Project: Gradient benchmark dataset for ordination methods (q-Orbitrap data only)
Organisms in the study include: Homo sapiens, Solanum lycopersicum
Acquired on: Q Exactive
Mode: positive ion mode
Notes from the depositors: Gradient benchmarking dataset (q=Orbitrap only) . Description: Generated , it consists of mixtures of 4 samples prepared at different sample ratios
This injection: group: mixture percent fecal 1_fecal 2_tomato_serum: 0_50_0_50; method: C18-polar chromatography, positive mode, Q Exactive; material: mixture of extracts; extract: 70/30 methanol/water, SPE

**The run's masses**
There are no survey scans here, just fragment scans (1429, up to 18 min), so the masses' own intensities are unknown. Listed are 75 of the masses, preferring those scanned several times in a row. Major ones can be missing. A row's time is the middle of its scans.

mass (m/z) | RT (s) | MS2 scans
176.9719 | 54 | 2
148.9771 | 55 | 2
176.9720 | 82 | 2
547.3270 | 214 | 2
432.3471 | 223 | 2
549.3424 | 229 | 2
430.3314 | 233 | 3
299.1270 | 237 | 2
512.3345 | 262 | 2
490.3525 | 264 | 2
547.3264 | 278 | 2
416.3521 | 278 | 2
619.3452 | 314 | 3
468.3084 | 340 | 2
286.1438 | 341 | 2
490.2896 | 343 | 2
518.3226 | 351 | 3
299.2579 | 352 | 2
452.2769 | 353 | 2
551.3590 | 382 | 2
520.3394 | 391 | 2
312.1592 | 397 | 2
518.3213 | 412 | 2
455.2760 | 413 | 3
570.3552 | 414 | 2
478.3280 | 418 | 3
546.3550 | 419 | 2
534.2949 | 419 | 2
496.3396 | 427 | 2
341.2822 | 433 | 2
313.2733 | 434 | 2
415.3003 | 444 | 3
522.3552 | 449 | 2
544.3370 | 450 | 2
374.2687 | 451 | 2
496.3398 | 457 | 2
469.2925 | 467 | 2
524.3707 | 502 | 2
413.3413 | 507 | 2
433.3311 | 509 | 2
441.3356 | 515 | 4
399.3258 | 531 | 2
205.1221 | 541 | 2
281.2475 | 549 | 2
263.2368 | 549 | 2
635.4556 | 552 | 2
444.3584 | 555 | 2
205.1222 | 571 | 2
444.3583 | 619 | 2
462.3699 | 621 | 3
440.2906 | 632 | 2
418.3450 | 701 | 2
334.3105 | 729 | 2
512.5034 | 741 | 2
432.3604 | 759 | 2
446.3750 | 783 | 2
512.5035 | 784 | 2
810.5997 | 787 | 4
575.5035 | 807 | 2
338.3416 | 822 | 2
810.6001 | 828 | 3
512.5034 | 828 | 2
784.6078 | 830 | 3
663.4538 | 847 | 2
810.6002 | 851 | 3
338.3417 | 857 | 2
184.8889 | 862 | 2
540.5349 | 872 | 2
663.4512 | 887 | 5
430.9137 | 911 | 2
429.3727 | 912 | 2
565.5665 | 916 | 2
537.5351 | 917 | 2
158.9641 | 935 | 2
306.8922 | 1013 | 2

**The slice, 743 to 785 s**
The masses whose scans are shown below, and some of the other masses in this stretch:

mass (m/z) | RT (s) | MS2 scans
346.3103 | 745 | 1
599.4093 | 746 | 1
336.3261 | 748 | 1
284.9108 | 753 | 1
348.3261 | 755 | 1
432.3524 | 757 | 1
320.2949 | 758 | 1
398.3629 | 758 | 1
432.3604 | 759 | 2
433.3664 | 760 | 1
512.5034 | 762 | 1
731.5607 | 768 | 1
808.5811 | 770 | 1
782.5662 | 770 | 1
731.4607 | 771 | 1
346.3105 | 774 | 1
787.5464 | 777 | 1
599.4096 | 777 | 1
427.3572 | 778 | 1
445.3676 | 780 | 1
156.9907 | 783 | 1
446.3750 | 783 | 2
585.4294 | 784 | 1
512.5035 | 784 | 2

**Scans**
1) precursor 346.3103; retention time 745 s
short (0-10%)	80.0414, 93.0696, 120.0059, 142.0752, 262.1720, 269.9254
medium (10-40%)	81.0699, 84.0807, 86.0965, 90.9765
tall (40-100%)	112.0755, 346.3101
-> Ion formula C23H40NO+; adduct and structure open. Class: Piperidines.
Assigned peaks: 346.3101 precursor | 112.0755 C6H10NO+ | 93.0696 C7H9+ | 86.0965 C5H12N+ | 84.0807 C5H10N+ | 81.0699 C6H9+

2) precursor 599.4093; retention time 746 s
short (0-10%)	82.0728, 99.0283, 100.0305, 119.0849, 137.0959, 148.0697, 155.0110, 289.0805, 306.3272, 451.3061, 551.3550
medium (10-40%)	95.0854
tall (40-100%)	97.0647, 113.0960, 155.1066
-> Tentative composition C40H55O4+.
Assigned peaks: 155.1066 C9H15O2+ | 137.0959 C9H13O+ | 119.0849 C9H11+ | 113.0960 C7H13O+ | 97.0647 C6H9O+ | 95.0854 C7H11+

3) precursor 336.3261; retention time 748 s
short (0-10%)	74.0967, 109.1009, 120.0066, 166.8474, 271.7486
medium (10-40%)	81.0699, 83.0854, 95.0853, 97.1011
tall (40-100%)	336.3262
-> A weak lead: FA 18:2 amide of isobutylamine, C22H41NO, [M+H]+.
Assigned peaks: 336.3262 precursor | 109.1009 C8H13+ | 97.1011 C7H13+ | 95.0853 C7H11+ | 83.0854 C6H11+ | 81.0699 C6H9+ | 74.0967 C4H12N+

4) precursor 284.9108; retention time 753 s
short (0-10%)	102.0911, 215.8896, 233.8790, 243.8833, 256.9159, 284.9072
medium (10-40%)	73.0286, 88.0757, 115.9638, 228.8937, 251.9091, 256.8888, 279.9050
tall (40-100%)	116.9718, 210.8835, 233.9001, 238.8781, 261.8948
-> Likely inorganic or metal-containing ion.

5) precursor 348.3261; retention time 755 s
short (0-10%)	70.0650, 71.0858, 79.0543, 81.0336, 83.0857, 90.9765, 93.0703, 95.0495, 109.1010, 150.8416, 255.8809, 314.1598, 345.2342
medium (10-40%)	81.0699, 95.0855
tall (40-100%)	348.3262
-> Tentative composition C23H42NO+.
Assigned peaks: 348.3262 precursor | 109.1010 C8H13+ | 95.0855 C7H11+ | 95.0495 C6H7O+ | 93.0703 C7H9+ | 83.0857 C6H11+ | 81.0699 C6H9+ | 81.0336 C5H5O+ | 79.0543 C6H7+ | 71.0858 C5H11+ | 70.0650 C4H8N+

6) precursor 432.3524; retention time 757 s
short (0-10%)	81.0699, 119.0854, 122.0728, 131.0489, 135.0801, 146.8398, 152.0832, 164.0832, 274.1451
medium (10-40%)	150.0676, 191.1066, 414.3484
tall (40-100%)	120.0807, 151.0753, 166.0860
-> Low-mass fragments fit 151.0753 C9H11O2+, 120.0807 C8H10N+, 119.0854 C9H11+. Often a marker: 120.0807 (phenylalanine immonium); isomers are possible. Formula: undetermined. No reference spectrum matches.

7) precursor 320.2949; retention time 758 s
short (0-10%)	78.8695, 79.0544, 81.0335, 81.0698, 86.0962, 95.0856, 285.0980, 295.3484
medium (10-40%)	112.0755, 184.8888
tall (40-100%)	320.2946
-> Ion formula C21H38NO+; adduct and structure open.
Assigned peaks: 320.2946 precursor | 112.0755 C6H10NO+ | 95.0856 C7H11+ | 86.0962 C5H12N+ | 81.0698 C6H9+ | 81.0335 C5H5O+ | 79.0544 C6H7+

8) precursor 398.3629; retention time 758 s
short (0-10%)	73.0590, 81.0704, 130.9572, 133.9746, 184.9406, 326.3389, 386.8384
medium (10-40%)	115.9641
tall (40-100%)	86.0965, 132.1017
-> Tentatively 4-methyl-2-(octadecanoylamino)pentanoic acid, CCCCCCCCCCCCCCCCCC(=O)NC(CC(C)C)C(=O)O or a related isomer (C24H47NO3, [M+H]+). Class: Carboxylic acids and derivatives.
Assigned peaks: 132.1017 C6H14NO2+ | 86.0965 C5H12N+

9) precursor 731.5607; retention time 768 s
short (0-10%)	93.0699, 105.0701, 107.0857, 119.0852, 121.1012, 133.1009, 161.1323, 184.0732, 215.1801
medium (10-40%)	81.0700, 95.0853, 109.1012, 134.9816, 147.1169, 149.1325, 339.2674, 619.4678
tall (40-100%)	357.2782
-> Low-mass fragments fit 161.1323 C12H17+, 149.1325 C11H17+, 147.1169 C11H15+, 133.1009 C10H13+, 121.1012 C9H13+, 119.0852 C9H11+, 109.1012 C8H13+, 107.0857 C8H11+, 105.0701 C8H9+, 95.0853 C7H11+, 93.0699 C7H9+, 81.0700 C6H9+. Formula: undetermined. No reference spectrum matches.

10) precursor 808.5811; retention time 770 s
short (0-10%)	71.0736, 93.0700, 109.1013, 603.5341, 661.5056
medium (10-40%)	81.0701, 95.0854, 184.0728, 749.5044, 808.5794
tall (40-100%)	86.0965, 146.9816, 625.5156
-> Likely formula C44H84NO8P ([M+Na]+, ion C44H84NNaO8P+). Class: Glycerophospholipids.
Assigned peaks: 808.5794 precursor | 603.5341 C39H71O4+ | 146.9816 C2H5NaO4P+ | 109.1013 C8H13+ | 95.0854 C7H11+ | 93.0700 C7H9+ | 86.0965 C5H12N+ | 81.0701 C6H9+

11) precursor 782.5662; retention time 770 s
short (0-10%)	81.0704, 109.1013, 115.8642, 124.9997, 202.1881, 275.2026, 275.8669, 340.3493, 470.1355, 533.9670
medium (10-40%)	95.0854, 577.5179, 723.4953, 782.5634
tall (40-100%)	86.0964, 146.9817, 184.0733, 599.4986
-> Likely the lipid PC 34:1 (C42H82NO8P, [M+Na]+).
Assigned peaks: 782.5634 precursor | 723.4953 C39H73NaO8P+ (loss of C3H9N) | 146.9817 C2H5NaO4P+ | 109.1013 C8H13+ | 95.0854 C7H11+ | 86.0964 C5H12N+ | 81.0704 C6H9+

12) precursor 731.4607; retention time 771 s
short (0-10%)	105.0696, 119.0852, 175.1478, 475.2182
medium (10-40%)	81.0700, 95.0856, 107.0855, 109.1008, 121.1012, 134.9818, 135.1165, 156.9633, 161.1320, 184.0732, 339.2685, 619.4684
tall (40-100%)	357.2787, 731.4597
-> Low-mass fragments fit 161.1320 C12H17+, 135.1165 C10H15+, 121.1012 C9H13+, 119.0852 C9H11+, 109.1008 C8H13+, 107.0855 C8H11+, 105.0696 C8H9+, 95.0856 C7H11+, 81.0700 C6H9+. Formula: undetermined. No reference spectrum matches.

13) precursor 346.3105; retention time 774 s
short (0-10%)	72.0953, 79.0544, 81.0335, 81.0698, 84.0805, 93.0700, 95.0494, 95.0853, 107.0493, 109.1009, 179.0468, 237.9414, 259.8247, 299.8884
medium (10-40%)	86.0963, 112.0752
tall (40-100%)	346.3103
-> Likely formula C23H39NO ([M+H]+, ion C23H40NO+). Class: Piperidines.
Assigned peaks: 346.3103 precursor | 112.0752 C6H10NO+ | 109.1009 C8H13+ | 107.0493 C7H7O+ | 95.0853 C7H11+ | 95.0494 C6H7O+ | 93.0700 C7H9+ | 86.0963 C5H12N+ | 84.0805 C5H10N+ | 81.0698 C6H9+ | 81.0335 C5H5O+ | 79.0544 C6H7+

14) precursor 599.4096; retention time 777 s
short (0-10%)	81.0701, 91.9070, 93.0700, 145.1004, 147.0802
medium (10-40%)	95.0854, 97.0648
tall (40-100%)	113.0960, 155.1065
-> Tentative composition C40H55O4+.
Assigned peaks: 155.1065 C9H15O2+ | 145.1004 C11H13+ | 113.0960 C7H13O+ | 97.0648 C6H9O+ | 95.0854 C7H11+ | 93.0700 C7H9+ | 81.0701 C6H9+

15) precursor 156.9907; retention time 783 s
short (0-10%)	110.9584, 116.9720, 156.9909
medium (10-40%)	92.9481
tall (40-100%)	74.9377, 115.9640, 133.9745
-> Likely inorganic or metal-containing ion.

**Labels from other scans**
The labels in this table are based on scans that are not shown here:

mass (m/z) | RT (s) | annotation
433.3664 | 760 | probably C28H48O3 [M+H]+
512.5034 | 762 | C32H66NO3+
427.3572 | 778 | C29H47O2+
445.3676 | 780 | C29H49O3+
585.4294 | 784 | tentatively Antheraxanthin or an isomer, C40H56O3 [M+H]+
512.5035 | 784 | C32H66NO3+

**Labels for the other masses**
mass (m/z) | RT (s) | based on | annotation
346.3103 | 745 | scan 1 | C23H40NO+
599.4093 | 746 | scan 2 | tentatively C40H55O4+
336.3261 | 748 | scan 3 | tentatively FA 18:2 amide of isobutylamine, C22H41NO [M+H]+
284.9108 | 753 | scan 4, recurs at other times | probably an inorganic or metal-containing ion (perhaps background, or a peak's tail)
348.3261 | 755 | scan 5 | tentatively C23H42NO+
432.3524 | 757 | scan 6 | not assigned
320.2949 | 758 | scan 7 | C21H38NO+
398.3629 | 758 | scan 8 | tentatively 4-methyl-2-(octadecanoylamino)pentanoic acid or an isomer, C24H47NO3 [M+H]+
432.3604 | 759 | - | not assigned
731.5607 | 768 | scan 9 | not assigned
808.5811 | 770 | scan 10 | probably C44H84NO8P [M+Na]+
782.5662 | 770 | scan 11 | likely PC 34:1, C42H82NO8P [M+Na]+
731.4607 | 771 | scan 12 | not assigned
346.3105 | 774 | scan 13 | probably C23H39NO [M+H]+
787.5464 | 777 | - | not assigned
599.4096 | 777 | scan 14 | tentatively C40H55O4+
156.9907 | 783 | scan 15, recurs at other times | probably an inorganic or metal-containing ion (perhaps background, or a peak's tail)
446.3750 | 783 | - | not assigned